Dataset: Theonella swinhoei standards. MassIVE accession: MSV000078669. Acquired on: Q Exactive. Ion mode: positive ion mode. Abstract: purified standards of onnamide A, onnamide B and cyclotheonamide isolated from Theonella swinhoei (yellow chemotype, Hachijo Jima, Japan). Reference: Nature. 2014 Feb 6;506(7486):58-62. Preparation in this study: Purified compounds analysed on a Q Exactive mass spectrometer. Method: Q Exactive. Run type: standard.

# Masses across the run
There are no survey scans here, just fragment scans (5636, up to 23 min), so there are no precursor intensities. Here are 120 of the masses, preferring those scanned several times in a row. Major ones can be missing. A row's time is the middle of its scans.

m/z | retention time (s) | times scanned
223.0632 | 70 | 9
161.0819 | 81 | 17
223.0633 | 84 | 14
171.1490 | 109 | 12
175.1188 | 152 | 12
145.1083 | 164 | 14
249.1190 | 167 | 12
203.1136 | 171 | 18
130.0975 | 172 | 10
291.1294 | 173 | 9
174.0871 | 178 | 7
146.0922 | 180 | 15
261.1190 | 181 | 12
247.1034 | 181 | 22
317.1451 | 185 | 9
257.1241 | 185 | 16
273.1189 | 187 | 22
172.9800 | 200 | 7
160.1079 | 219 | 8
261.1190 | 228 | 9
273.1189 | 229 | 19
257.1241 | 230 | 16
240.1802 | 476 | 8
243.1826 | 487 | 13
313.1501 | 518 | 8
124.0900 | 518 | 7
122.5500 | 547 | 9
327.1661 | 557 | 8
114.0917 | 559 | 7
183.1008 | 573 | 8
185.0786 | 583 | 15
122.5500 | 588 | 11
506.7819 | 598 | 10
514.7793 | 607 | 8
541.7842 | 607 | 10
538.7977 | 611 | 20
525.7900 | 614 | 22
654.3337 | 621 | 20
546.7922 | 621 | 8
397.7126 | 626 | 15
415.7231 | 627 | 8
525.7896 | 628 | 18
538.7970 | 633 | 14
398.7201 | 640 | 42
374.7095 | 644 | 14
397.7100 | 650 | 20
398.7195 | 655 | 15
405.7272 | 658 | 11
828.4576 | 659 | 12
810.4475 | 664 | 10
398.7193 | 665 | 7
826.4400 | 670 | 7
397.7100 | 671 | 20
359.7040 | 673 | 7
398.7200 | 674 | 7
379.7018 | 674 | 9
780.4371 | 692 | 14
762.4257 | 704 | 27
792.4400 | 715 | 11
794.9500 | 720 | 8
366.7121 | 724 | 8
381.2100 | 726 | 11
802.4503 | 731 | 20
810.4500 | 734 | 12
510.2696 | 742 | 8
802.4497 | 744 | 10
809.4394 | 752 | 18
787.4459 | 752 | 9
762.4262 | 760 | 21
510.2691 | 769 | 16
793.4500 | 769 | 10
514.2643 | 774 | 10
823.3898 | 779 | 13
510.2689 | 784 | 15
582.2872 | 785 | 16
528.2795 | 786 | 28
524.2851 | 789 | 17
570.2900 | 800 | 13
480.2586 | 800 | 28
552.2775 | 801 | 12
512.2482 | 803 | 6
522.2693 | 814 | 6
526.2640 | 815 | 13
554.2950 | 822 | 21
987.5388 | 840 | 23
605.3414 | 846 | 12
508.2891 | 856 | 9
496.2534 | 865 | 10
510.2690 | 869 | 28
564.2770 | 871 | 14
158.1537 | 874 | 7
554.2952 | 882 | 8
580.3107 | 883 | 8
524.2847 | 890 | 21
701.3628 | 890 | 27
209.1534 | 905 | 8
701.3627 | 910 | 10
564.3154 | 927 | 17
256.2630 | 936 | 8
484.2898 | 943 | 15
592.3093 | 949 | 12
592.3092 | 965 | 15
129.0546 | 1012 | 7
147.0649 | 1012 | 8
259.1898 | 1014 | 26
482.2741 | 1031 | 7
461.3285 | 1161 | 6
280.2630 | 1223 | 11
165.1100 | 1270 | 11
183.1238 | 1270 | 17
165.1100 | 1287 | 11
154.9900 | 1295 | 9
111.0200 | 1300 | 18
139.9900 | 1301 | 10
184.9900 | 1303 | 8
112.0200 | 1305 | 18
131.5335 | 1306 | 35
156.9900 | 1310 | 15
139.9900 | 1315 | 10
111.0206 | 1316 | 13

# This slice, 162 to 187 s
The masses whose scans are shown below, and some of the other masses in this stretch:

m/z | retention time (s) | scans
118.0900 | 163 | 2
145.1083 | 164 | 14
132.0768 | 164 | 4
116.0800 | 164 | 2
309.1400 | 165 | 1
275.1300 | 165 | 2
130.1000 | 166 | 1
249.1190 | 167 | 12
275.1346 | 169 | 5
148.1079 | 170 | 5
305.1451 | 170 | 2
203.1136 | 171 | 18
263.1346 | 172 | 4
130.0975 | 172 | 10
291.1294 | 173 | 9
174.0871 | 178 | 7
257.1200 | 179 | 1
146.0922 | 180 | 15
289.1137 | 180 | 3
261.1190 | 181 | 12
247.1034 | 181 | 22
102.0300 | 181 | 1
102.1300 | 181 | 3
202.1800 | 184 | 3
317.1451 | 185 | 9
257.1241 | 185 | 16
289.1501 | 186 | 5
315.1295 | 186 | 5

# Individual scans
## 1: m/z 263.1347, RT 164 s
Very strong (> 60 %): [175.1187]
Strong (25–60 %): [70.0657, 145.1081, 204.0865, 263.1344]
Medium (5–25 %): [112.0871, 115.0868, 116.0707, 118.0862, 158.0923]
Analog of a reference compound (CCC(=O)NC(CCCN=C(N)N)C(=O)O); mass difference +31.9898, +O2. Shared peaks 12, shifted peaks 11. That gives C9H18N4O5 ([M+H]+). The formula is firmer than the structure.
Peak assignments: 263.1344 C9H19N4O5+ (precursor) | 204.0865 C8H14NO5+ (loss of CH5N3) | 175.1187 C6H15N4O2+ (loss of C3H4O3) | 158.0923 C6H12N3O2+ | 116.0707 C5H10NO2+ | 115.0868 C5H11N2O+ | 112.0871 C5H10N3+ | 70.0657 C4H8N+

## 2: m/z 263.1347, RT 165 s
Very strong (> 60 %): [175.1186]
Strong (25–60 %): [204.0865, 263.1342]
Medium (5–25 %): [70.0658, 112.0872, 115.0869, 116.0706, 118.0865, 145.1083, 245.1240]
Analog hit: a known compound | CCC(=O)NC(CCCN=C(N)N)C(=O)O | [M+H]+ | delta +31.9898 | +O2. (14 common, 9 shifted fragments) Likely C9H18N4O5, observed as [M+H]+. The scaffold is a hypothesis.
Peak assignments: 263.1342 C9H19N4O5+ (precursor) | 245.1240 C9H17N4O4+ (loss of H2O) | 204.0865 C8H14NO5+ (loss of CH5N3) | 175.1186 C6H15N4O2+ (loss of C3H4O3) | 116.0706 C5H10NO2+ | 115.0869 C5H11N2O+ | 112.0872 C5H10N3+ | 70.0658 C4H8N+

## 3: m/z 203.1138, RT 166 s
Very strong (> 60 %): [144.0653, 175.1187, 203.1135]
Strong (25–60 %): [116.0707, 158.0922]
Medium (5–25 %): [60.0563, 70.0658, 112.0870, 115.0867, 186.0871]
Level 3: related to the [M+H]+ ion of C4:0 N-Acyl Arginine, CCCC(=O)NC(CCCN=C(N)N)C(=O)O, with -C3H6 (-42.0470 Da). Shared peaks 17, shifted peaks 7. So [M+H]+ of C7H14N4O3. The scaffold is a hypothesis.
Peak assignments: 203.1135 C7H15N4O3+ (precursor) | 186.0871 C7H12N3O3+ (loss of NH3) | 175.1187 C6H15N4O2+ (loss of CO) | 158.0922 C6H12N3O2+ (loss of CH3NO) | 144.0653 C6H10NO3+ (loss of CH5N3) | 116.0707 C5H10NO2+ (loss of C2H5N3O) | 115.0867 C5H11N2O+ (loss of C2H4N2O2) | 112.0870 C5H10N3+ (loss of C2H5NO3) | 70.0658 C4H8N+

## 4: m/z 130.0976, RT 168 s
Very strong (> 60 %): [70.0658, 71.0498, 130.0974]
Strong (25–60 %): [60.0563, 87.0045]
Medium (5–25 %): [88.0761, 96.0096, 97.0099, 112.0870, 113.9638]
Ion C5H12N3O+, likely [M+H]+ of C5H11N3O; structure open. Estimated probability 0.80.
Peak assignments: 130.0974 C5H12N3O+ (precursor) | 112.0870 C5H10N3+ (loss of H2O) | 88.0761 C4H10NO+ (loss of CH2N2) | 71.0498 C4H7O+ (loss of CH5N3) | 70.0658 C4H8N+ (loss of CH4N2O)
Candidates for C5H11N3O [M+H]+, with the chance of each: 28% 4-guanidinobutanal, N=C(N)NCCCC=O | 15% 2-hydroxypyrrolidine-1-carboximidamide, N=C(N)N1CCCC1O | 57% something else

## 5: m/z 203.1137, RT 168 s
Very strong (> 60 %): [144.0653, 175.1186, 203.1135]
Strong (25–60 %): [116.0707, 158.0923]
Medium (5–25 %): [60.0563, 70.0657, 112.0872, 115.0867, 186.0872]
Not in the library, but it fragments like C4:0 N-Acyl Arginine (CCCC(=O)NC(CCCN=C(N)N)C(=O)O) offset by -42.0470 = -C3H6. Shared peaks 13, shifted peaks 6. That gives C7H14N4O3 ([M+H]+). The link is tentative.
Peak assignments: 203.1135 C7H15N4O3+ (precursor) | 186.0872 C7H12N3O3+ (loss of NH3) | 175.1186 C6H15N4O2+ (loss of CO) | 158.0923 C6H12N3O2+ (loss of CH3NO) | 144.0653 C6H10NO3+ (loss of CH5N3) | 116.0707 C5H10NO2+ (loss of C2H5N3O) | 115.0867 C5H11N2O+ (loss of C2H4N2O2) | 112.0872 C5H10N3+ (loss of C2H5NO3) | 70.0657 C4H8N+

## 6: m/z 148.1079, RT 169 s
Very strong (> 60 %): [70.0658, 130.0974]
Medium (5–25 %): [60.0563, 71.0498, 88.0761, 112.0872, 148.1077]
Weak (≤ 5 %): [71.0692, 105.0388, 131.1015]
Likely 2-(4,4-dihydroxybutyl)guanidine, NC(N)=NCCCC(O)O (C5H13N3O2, [M+H]+). Estimated probability 0.71. Class: Organonitrogen compounds.
Peak assignments: 148.1077 C5H14N3O2+ (precursor) | 130.0974 C5H12N3O+ (loss of H2O) | 112.0872 C5H10N3+ (loss of 2 H2O) | 88.0761 C4H10NO+ (loss of CH4N2O) | 71.0498 C4H7O+ (loss of CH7N3O) | 70.0658 C4H8N+ (loss of CH6N2O2)
Candidates for C5H13N3O2 [M+H]+, with the chance of each: 71% 2-(4,4-dihydroxybutyl)guanidine, NC(N)=NCCCC(O)O | 29% something else

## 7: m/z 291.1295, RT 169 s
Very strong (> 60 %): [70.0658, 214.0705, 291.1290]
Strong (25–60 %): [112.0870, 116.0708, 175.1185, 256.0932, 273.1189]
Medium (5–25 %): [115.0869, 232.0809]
Ion C10H19N4O6+, likely [M+H]+ of C10H18N4O6; structure open. Estimated probability 0.93. Class: Carboxylic acids and derivatives.
Peak assignments: 291.1290 C10H19N4O6+ (precursor) | 273.1189 C10H17N4O5+ (loss of H2O) | 256.0932 C10H14N3O5+ (loss of H2O + NH3) | 232.0809 C7H12N4O5+• | 214.0705 C7H10N4O4+• | 175.1185 C6H15N4O2+ | 116.0708 C5H10NO2+ | 115.0869 C5H11N2O+ | 112.0870 C5H10N3+ | 70.0658 C4H8N+
Candidates for C10H18N4O6 [M+H]+, with the chance of each: 9% N=C(N)NCCCC(NC(=O)CC(O)C(=O)O)C(=O)O | 4% Argininosuccinic acid, N=C(NCCCC(N)C(=O)O)NC(CC(=O)O)C(=O)O | 87% something else

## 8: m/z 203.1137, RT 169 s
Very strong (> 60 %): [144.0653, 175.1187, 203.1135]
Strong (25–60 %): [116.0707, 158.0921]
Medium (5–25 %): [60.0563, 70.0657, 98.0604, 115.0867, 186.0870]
Level 3: related to the [M+H]+ ion of C4:0 N-Acyl Arginine, CCCC(=O)NC(CCCN=C(N)N)C(=O)O, with -C3H6 (-42.0470 Da). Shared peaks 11, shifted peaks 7. That gives C7H14N4O3 ([M+H]+). The formula is firmer than the structure.
Peak assignments: 203.1135 C7H15N4O3+ (precursor) | 186.0870 C7H12N3O3+ (loss of NH3) | 175.1187 C6H15N4O2+ (loss of CO) | 158.0921 C6H12N3O2+ (loss of CH3NO) | 144.0653 C6H10NO3+ (loss of CH5N3) | 116.0707 C5H10NO2+ (loss of C2H5N3O) | 115.0867 C5H11N2O+ (loss of C2H4N2O2) | 98.0604 C5H8NO+ | 70.0657 C4H8N+

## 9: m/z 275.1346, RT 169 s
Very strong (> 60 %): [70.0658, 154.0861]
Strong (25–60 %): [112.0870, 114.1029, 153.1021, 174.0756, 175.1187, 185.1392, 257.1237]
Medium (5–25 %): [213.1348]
Ion C10H19N4O5+, likely [M+H]+ of C10H18N4O5; structure open. Estimated probability 0.93. Class: Carboxylic acids and derivatives.
Peak assignments: 213.1348 C9H17N4O2+ (loss of CH2O3) | 175.1187 C6H15N4O2+ | 154.0861 C8H12NO2+ | 153.1021 C8H13N2O+ | 114.1029 C5H12N3+ | 112.0870 C5H10N3+ | 70.0658 C4H8N+

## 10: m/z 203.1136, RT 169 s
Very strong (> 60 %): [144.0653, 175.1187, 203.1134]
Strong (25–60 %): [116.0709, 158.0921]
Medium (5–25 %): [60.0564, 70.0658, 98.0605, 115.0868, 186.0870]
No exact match. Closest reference: C4:0 N-Acyl Arginine, CCCC(=O)NC(CCCN=C(N)N)C(=O)O ([M+H]+ 245.1608), shifted by -42.0470 (-C3H6). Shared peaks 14, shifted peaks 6. Likely C7H14N4O3, observed as [M+H]+. The scaffold is a hypothesis.
Peak assignments: 203.1134 C7H15N4O3+ (precursor) | 186.0870 C7H12N3O3+ (loss of NH3) | 175.1187 C6H15N4O2+ (loss of CO) | 158.0921 C6H12N3O2+ (loss of CH3NO) | 144.0653 C6H10NO3+ (loss of CH5N3) | 116.0709 C5H10NO2+ (loss of C2H5N3O) | 115.0868 C5H11N2O+ (loss of C2H4N2O2) | 98.0605 C5H8NO+ | 70.0658 C4H8N+

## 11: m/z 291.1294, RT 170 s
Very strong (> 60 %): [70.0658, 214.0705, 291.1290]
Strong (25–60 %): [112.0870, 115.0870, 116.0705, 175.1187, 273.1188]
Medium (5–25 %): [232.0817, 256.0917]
Ion C10H19N4O6+, likely [M+H]+ of C10H18N4O6; structure open. Estimated probability 0.94. Class: Carboxylic acids and derivatives.
Peak assignments: 291.1290 C10H19N4O6+ (precursor) | 273.1188 C10H17N4O5+ (loss of H2O) | 232.0817 C9H14NO6+ (loss of CH5N3) | 214.0705 C7H10N4O4+• | 175.1187 C6H15N4O2+ | 116.0705 C5H10NO2+ | 115.0870 C5H11N2O+ | 112.0870 C5H10N3+ | 70.0658 C4H8N+
Candidates for C10H18N4O6 [M+H]+, with the chance of each: 9% N=C(N)NCCCC(NC(=O)CC(O)C(=O)O)C(=O)O | 4% Argininosuccinic acid, N=C(NCCCC(N)C(=O)O)NC(CC(=O)O)C(=O)O | 87% something else

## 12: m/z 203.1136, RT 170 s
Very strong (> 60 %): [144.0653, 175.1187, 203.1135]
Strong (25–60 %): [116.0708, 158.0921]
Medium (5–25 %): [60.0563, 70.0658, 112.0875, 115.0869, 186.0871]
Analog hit: C4:0 N-Acyl Arginine | CCCC(=O)NC(CCCN=C(N)N)C(=O)O | [M+H]+ | delta -42.0470 | -C3H6. 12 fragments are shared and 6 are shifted. That gives C7H14N4O3 ([M+H]+). The scaffold is a hypothesis.
Peak assignments: 203.1135 C7H15N4O3+ (precursor) | 186.0871 C7H12N3O3+ (loss of NH3) | 175.1187 C6H15N4O2+ (loss of CO) | 158.0921 C6H12N3O2+ (loss of CH3NO) | 144.0653 C6H10NO3+ (loss of CH5N3) | 116.0708 C5H10NO2+ (loss of C2H5N3O) | 115.0869 C5H11N2O+ (loss of C2H4N2O2) | 112.0875 C5H10N3+ (loss of C2H5NO3) | 70.0658 C4H8N+

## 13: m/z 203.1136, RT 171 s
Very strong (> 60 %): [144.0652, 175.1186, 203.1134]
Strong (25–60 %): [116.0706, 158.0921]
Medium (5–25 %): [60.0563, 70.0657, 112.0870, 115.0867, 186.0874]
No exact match. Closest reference: C4:0 N-Acyl Arginine, CCCC(=O)NC(CCCN=C(N)N)C(=O)O ([M+H]+ 245.1608), shifted by -42.0470 (-C3H6). (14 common, 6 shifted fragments) So [M+H]+ of C7H14N4O3. The scaffold is a hypothesis.
Peak assignments: 203.1134 C7H15N4O3+ (precursor) | 186.0874 C7H12N3O3+ (loss of NH3) | 175.1186 C6H15N4O2+ (loss of CO) | 158.0921 C6H12N3O2+ (loss of CH3NO) | 144.0652 C6H10NO3+ (loss of CH5N3) | 116.0706 C5H10NO2+ (loss of C2H5N3O) | 115.0867 C5H11N2O+ (loss of C2H4N2O2) | 112.0870 C5H10N3+ (loss of C2H5NO3) | 70.0657 C4H8N+

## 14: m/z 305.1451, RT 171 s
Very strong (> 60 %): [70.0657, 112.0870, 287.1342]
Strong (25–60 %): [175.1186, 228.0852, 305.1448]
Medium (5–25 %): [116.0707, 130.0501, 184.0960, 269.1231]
Tentatively Nopaline, N=C(N)NCCCC(NC(CCC(=O)O)C(=O)O)C(=O)O or a related isomer (C11H20N4O6, [M+H]+). Estimated probability 0.54. Class: Carboxylic acids and derivatives.
Peak assignments: 305.1448 C11H21N4O6+ (precursor) | 228.0852 C8H12N4O4+• | 184.0960 C7H12N4O2+• | 175.1186 C6H15N4O2+ | 130.0501 C5H8NO3+ | 116.0707 C5H10NO2+ | 112.0870 C5H10N3+ | 70.0657 C4H8N+
Candidates for C11H20N4O6 [M+H]+, with the chance of each: 37% Nopaline, N=C(N)NCCCC(NC(CCC(=O)O)C(=O)O)C(=O)O | 63% something else

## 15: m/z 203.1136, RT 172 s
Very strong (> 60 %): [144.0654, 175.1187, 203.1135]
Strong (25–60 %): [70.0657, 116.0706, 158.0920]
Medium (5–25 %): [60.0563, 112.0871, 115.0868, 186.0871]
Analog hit: C4:0 N-Acyl Arginine | CCCC(=O)NC(CCCN=C(N)N)C(=O)O | [M+H]+ | delta -42.0470 | -C3H6. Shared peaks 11, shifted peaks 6. So [M+H]+ of C7H14N4O3. The scaffold is a hypothesis.
Peak assignments: 203.1135 C7H15N4O3+ (precursor) | 186.0871 C7H12N3O3+ (loss of NH3) | 175.1187 C6H15N4O2+ (loss of CO) | 158.0920 C6H12N3O2+ (loss of CH3NO) | 144.0654 C6H10NO3+ (loss of CH5N3) | 116.0706 C5H10NO2+ (loss of C2H5N3O) | 115.0868 C5H11N2O+ (loss of C2H4N2O2) | 112.0871 C5H10N3+ (loss of C2H5NO3) | 70.0657 C4H8N+

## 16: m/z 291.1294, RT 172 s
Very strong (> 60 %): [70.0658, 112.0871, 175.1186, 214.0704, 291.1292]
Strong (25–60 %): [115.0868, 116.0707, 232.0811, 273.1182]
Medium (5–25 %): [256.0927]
Ion C10H19N4O6+, likely [M+H]+ of C10H18N4O6; structure open. Estimated probability 0.94. Class: Carboxylic acids and derivatives.
Peak assignments: 291.1292 C10H19N4O6+ (precursor) | 256.0927 C10H14N3O5+ (loss of H2O + NH3) | 214.0704 C7H10N4O4+• | 175.1186 C6H15N4O2+ | 116.0707 C5H10NO2+ | 115.0868 C5H11N2O+ | 112.0871 C5H10N3+ | 70.0658 C4H8N+
Candidates for C10H18N4O6 [M+H]+, with the chance of each: 9% N=C(N)NCCCC(NC(=O)CC(O)C(=O)O)C(=O)O | 4% Argininosuccinic acid, N=C(NCCCC(N)C(=O)O)NC(CC(=O)O)C(=O)O | 87% something else

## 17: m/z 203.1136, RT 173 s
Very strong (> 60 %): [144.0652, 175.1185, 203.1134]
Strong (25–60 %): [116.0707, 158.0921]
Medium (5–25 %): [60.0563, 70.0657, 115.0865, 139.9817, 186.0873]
Composition C7H15N4O3+; not identified further. Estimated probability 1.00. Class: Carboxylic acids and derivatives.
Peak assignments: 203.1134 C7H15N4O3+ (precursor) | 186.0873 C7H12N3O3+ (loss of NH3) | 175.1185 C6H15N4O2+ (loss of CO) | 158.0921 C6H12N3O2+ (loss of CH3NO) | 144.0652 C6H10NO3+ (loss of CH5N3) | 116.0707 C5H10NO2+ (loss of C2H5N3O) | 115.0865 C5H11N2O+ (loss of C2H4N2O2) | 70.0657 C4H8N+

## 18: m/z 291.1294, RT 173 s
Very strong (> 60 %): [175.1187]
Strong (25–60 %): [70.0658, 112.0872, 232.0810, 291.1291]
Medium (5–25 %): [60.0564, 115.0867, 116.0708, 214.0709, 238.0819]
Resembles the [M+H]+ spectrum of 5-carbamimidamido-2-(3-carboxypropanoylamino)pentanoic acid (N=C(N)NCCCC(NC(=O)CCC(=O)O)C(=O)O, m/z 275.1350); the precursor differs by +O. (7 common, 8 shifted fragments) Ion C10H19N4O6+, neutral C10H18N4O6. The link is tentative.
Peak assignments: 291.1291 C10H19N4O6+ (precursor) | 238.0819 C10H12N3O4+ (loss of 2 H2O + NH3) | 232.0810 C7H12N4O5+• | 214.0709 C9H12NO5+ (loss of CH7N3O) | 175.1187 C6H15N4O2+ | 116.0708 C5H10NO2+ | 112.0872 C5H10N3+ | 70.0658 C4H8N+

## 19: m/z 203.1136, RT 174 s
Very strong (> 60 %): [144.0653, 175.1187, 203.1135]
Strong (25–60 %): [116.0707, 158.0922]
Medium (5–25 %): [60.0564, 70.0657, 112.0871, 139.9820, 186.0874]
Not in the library, but it fragments like C4:0 N-Acyl Arginine (CCCC(=O)NC(CCCN=C(N)N)C(=O)O) offset by -42.0470 = -C3H6. 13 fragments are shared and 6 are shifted. Likely C7H14N4O3, observed as [M+H]+. The formula is firmer than the structure.
Peak assignments: 203.1135 C7H15N4O3+ (precursor) | 186.0874 C7H12N3O3+ (loss of NH3) | 175.1187 C6H15N4O2+ (loss of CO) | 158.0922 C6H12N3O2+ (loss of CH3NO) | 144.0653 C6H10NO3+ (loss of CH5N3) | 116.0707 C5H10NO2+ (loss of C2H5N3O) | 112.0871 C5H10N3+ (loss of C2H5NO3) | 70.0657 C4H8N+

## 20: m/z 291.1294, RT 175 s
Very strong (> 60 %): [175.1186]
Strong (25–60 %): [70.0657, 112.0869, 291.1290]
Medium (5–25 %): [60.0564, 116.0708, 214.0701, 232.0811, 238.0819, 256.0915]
Ion C10H19N4O6+, likely [M+H]+ of C10H18N4O6; structure open. Estimated probability 0.98. Class: Carboxylic acids and derivatives.
Peak assignments: 291.1290 C10H19N4O6+ (precursor) | 238.0819 C10H12N3O4+ (loss of 2 H2O + NH3) | 214.0701 C7H10N4O4+• | 175.1186 C6H15N4O2+ | 116.0708 C5H10NO2+ | 112.0869 C5H10N3+ | 70.0657 C4H8N+

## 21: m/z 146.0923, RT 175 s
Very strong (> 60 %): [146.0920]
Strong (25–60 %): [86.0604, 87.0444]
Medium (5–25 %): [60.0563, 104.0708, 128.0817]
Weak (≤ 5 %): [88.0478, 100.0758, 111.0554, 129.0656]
Putatively 4-guanidinobutanoic acid (C5H11N3O2, [M+H]+): N(CCCC(=O)O)C(=N)N. Belongs to Organic acids and derivatives > Carboxylic acids and derivatives.
Peak assignments: 146.0920 C5H12N3O2+ (precursor) | 129.0656 C5H9N2O2+ (loss of NH3) | 128.0817 C5H10N3O+ (loss of H2O) | 111.0554 C5H7N2O+ (loss of H2O + NH3) | 104.0708 C4H10NO2+ (loss of CH2N2) | 87.0444 C4H7O2+ (piece *CCCC(=O)O) | 86.0604 C4H8NO+ (loss of CH4N2O)

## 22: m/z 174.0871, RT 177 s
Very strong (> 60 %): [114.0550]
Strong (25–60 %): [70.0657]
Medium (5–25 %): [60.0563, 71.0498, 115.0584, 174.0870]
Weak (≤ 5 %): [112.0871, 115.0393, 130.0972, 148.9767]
Likely 2-oxoarginine, N=C(N)NCCCC(=O)C(=O)O (C6H11N3O3, [M+H]+). Estimated probability 0.70. Class: Carboxylic acids and derivatives.
Peak assignments: 174.0870 C6H12N3O3+ (precursor) | 114.0550 C5H8NO2+ (loss of CH4N2O) | 71.0498 C4H7O+ | 70.0657 C4H8N+
Candidates for C6H11N3O3 [M+H]+, with the chance of each: 70% 2-oxoarginine, N=C(N)NCCCC(=O)C(=O)O | 30% something else

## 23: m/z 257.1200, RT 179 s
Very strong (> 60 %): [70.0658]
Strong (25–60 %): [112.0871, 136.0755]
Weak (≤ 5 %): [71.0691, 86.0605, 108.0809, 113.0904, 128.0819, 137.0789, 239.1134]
Low-mass fragments fit 112.0871 C5H10N3+. No confident formula. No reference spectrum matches.

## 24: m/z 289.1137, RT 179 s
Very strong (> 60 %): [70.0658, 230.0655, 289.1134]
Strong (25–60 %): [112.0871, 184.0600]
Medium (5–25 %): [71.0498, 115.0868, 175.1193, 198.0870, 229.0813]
Ion C10H17N4O6+, likely [M+H]+ of C10H16N4O6; structure open. Estimated probability 0.92. Class: Carboxylic acids and derivatives.
Peak assignments: 289.1134 C10H17N4O6+ (precursor) | 198.0870 C8H12N3O3+ (loss of C2H5NO3) | 175.1193 C6H15N4O2+ | 115.0868 C5H11N2O+ | 112.0871 C5H10N3+ | 71.0498 C4H7O+ | 70.0658 C4H8N+
Candidates for C10H16N4O6 [M+H]+, with the chance of each: 40% NC(N)=NCCCC(NC(=O)C1OC1C(=O)O)C(=O)O | 60% something else

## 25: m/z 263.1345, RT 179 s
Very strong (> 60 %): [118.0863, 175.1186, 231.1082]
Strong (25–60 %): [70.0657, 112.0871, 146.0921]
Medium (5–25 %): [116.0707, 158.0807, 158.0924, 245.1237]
Tentative composition C9H19N4O5+. Estimated probability 0.70. Class: Carboxylic acids and derivatives.
Peak assignments: 175.1186 C6H15N4O2+ (loss of C3H4O3) | 158.0924 C6H12N3O2+ | 146.0921 C5H12N3O2+ | 118.0863 C5H12NO2+ | 116.0707 C5H10NO2+ | 112.0871 C5H10N3+ | 70.0657 C4H8N+

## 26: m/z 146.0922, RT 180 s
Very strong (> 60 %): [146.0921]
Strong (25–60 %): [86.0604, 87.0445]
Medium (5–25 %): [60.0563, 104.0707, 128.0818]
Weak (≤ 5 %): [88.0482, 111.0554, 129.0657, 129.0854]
C5H11N3O2, seen as [M+H]+. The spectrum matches 4-guanidinobutanoic acid, N=C(N)NCCCC(=O)O (MSI level 2). Compound class: Organic acids and derivatives > Carboxylic acids and derivatives.
Peak assignments: 146.0921 C5H12N3O2+ (precursor) | 129.0657 C5H9N2O2+ (loss of NH3) | 128.0818 C5H10N3O+ (loss of H2O) | 111.0554 C5H7N2O+ (loss of H2O + NH3) | 104.0707 C4H10NO2+ (loss of CH2N2) | 87.0445 C4H7O2+ (piece *CCCC(=O)O) | 86.0604 C4H8NO+ (loss of CH4N2O)

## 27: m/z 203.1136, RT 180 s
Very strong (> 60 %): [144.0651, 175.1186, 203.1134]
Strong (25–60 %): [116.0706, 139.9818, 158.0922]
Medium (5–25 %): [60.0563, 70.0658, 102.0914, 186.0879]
Composition C7H15N4O3+; not identified further. Estimated probability 1.00. Class: Carboxylic acids and derivatives.
Peak assignments: 203.1134 C7H15N4O3+ (precursor) | 186.0879 C7H12N3O3+ (loss of NH3) | 175.1186 C6H15N4O2+ (loss of CO) | 158.0922 C6H12N3O2+ (loss of CH3NO) | 144.0651 C6H10NO3+ (loss of CH5N3) | 116.0706 C5H10NO2+ (loss of C2H5N3O) | 102.0914 C5H12NO+ | 70.0658 C4H8N+

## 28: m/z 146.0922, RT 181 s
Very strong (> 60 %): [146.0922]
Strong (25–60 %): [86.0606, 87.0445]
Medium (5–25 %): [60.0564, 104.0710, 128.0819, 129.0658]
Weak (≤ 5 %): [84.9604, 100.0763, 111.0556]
[M+H]+, C5H11N3O2, N=C(N)NCCCC(=O)O, 4-guanidinobutanoic acid [level 2]. (Carboxylic acids and derivatives).
Peak assignments: 146.0922 C5H12N3O2+ (precursor) | 129.0658 C5H9N2O2+ (loss of NH3) | 128.0819 C5H10N3O+ (loss of H2O) | 111.0556 C5H7N2O+ (loss of H2O + NH3) | 104.0710 C4H10NO2+ (loss of CH2N2) | 87.0445 C4H7O2+ (piece *CCCC(=O)O) | 86.0606 C4H8NO+ (loss of CH4N2O)

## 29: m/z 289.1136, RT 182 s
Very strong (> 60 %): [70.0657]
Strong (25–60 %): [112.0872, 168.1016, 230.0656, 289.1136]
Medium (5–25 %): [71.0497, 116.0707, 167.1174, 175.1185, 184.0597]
Ion C10H17N4O6+, likely [M+H]+ of C10H16N4O6; structure open. Estimated probability 0.90. Class: Carboxylic acids and derivatives.
Peak assignments: 289.1136 C10H17N4O6+ (precursor) | 230.0656 C9H12NO6+ (loss of CH5N3) | 184.0597 C6H8N4O3+• | 175.1185 C6H15N4O2+ | 168.1016 C9H14NO2+ | 167.1174 C9H15N2O+ | 116.0707 C5H10NO2+ | 112.0872 C5H10N3+ | 71.0497 C4H7O+ | 70.0657 C4H8N+
Candidates for C10H16N4O6 [M+H]+, with the chance of each: 40% NC(N)=NCCCC(NC(=O)C1OC1C(=O)O)C(=O)O | 60% something else

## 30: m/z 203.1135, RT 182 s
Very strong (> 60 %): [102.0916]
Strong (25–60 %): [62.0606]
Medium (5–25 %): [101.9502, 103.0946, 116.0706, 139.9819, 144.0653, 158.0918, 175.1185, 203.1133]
Composition C7H15N4O3+; not identified further. Estimated probability 0.98. Class: Carboxylic acids and derivatives.
Peak assignments: 203.1133 C7H15N4O3+ (precursor) | 175.1185 C6H15N4O2+ (loss of CO) | 144.0653 C6H10NO3+ (loss of CH5N3) | 116.0706 C5H10NO2+ (loss of C2H5N3O) | 102.0916 C5H12NO+ | 62.0606 C2H8NO+

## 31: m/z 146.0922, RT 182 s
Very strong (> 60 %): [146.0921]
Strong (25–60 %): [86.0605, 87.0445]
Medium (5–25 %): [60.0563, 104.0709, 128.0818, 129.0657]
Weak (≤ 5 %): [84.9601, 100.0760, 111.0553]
4-guanidinobutanoic acid, C5H11N3O2, [M+H]+, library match (level 2). SMILES N=C(N)NCCCC(=O)O. Class: Organic acids and derivatives > Carboxylic acids and derivatives.
Peak assignments: 146.0921 C5H12N3O2+ (precursor) | 129.0657 C5H9N2O2+ (loss of NH3) | 128.0818 C5H10N3O+ (loss of H2O) | 111.0553 C5H7N2O+ (loss of H2O + NH3) | 104.0709 C4H10NO2+ (loss of CH2N2) | 87.0445 C4H7O2+ (piece *CCCC(=O)O) | 86.0605 C4H8NO+ (loss of CH4N2O)

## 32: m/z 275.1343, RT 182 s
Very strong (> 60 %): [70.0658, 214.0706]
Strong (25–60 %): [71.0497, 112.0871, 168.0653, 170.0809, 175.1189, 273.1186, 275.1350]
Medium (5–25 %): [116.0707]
Tentatively 5-carbamimidamido-2-(3-carboxypropanoylamino)pentanoic acid, NC(N)=NCCCC(NC(=O)CCC(=O)O)C(=O)O or a related isomer (C10H18N4O5, [M+H]+). Estimated probability 0.51. Class: Carboxylic acids and derivatives.
Peak assignments: 275.1350 C10H19N4O5+ (precursor) | 175.1189 C6H15N4O2+ | 170.0809 C8H12NO3+ | 168.0653 C8H10NO3+ | 116.0707 C5H10NO2+ | 112.0871 C5H10N3+ | 71.0497 C4H7O+ | 70.0658 C4H8N+
Candidates for C10H18N4O5 [M+H]+, with the chance of each: 25% 5-carbamimidamido-2-(3-carboxypropanoylamino)pentanoic acid, NC(N)=NCCCC(NC(=O)CCC(=O)O)C(=O)O | 75% something else

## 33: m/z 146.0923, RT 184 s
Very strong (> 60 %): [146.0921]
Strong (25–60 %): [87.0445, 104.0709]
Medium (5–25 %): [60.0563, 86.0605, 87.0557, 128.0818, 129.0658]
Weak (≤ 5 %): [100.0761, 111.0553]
Ion C5H12N3O2+, likely [M+H]+ of C5H11N3O2; structure open. Estimated probability 0.96. Class: Carboxylic acids and derivatives.
Peak assignments: 146.0921 C5H12N3O2+ (precursor) | 129.0658 C5H9N2O2+ (loss of NH3) | 128.0818 C5H10N3O+ (loss of H2O) | 111.0553 C5H7N2O+ (loss of H2O + NH3) | 104.0709 C4H10NO2+ (loss of CH2N2) | 87.0557 C3H7N2O+ (loss of C2H5NO) | 87.0445 C4H7O2+ (loss of CH5N3) | 86.0605 C4H8NO+ (loss of CH4N2O)

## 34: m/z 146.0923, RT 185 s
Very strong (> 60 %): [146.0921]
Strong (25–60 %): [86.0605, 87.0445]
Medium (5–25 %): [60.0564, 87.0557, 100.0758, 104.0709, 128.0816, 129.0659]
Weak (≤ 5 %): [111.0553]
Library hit: 4-guanidinobutanoic acid; C5H11N3O2; [M+H]+; N=C(N)NCCCC(=O)O. Compound class: Organic acids and derivatives / Carboxylic acids and derivatives.
Peak assignments: 146.0921 C5H12N3O2+ (precursor) | 129.0659 C5H9N2O2+ (loss of NH3) | 128.0816 C5H10N3O+ (loss of H2O) | 111.0553 C5H7N2O+ (loss of H2O + NH3) | 104.0709 C4H10NO2+ (loss of CH2N2) | 87.0445 C4H7O2+ (piece *CCCC(=O)O) | 86.0605 C4H8NO+ (loss of CH4N2O)

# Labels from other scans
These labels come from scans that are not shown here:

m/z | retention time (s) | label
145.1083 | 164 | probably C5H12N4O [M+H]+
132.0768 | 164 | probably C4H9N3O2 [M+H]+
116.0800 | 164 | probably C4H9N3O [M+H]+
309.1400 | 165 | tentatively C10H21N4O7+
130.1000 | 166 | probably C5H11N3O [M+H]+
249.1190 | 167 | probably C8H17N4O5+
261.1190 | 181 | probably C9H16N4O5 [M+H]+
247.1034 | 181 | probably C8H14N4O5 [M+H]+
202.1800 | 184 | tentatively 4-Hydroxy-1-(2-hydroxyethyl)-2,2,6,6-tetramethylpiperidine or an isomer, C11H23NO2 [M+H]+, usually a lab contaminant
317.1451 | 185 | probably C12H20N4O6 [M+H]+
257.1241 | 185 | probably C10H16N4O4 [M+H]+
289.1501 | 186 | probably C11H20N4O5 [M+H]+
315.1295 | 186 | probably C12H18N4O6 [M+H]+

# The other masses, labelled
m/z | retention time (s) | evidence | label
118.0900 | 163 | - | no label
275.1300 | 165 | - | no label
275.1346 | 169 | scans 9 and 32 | tentatively 5-carbamimidamido-2-(3-carboxypropanoylamino)pentanoic acid or an isomer, C10H18N4O5 [M+H]+
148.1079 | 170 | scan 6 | likely 2-(4,4-dihydroxybutyl)guanidine, C5H13N3O2 [M+H]+
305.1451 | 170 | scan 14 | tentatively Nopaline or an isomer, C11H20N4O6 [M+H]+
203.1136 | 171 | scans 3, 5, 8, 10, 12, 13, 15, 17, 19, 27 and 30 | probably C7H14N4O3 [M+H]+
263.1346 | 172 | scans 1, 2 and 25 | probably C9H18N4O5 [M+H]+
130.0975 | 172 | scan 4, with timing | probably [M+H-H2O]+ of the molecule that gives 148.1079 (likely 2-(4,4-dihydroxybutyl)guanidine)
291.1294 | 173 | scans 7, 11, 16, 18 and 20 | probably C10H18N4O6 [M+H]+
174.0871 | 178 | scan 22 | likely 2-oxoarginine, C6H11N3O3 [M+H]+
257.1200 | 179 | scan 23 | no label
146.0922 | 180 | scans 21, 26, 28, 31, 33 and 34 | putatively 4-guanidinobutanoic acid, C5H11N3O2 [M+H]+
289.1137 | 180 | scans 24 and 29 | probably C10H16N4O6 [M+H]+
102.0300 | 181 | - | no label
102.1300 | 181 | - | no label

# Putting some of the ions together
- At 170 s, 2 masses probably come from one molecule, likely 2-(4,4-dihydroxybutyl)guanidine (C5H13N3O2): 148.1079 [M+H]+ and 130.0975 [M+H-H2O]+.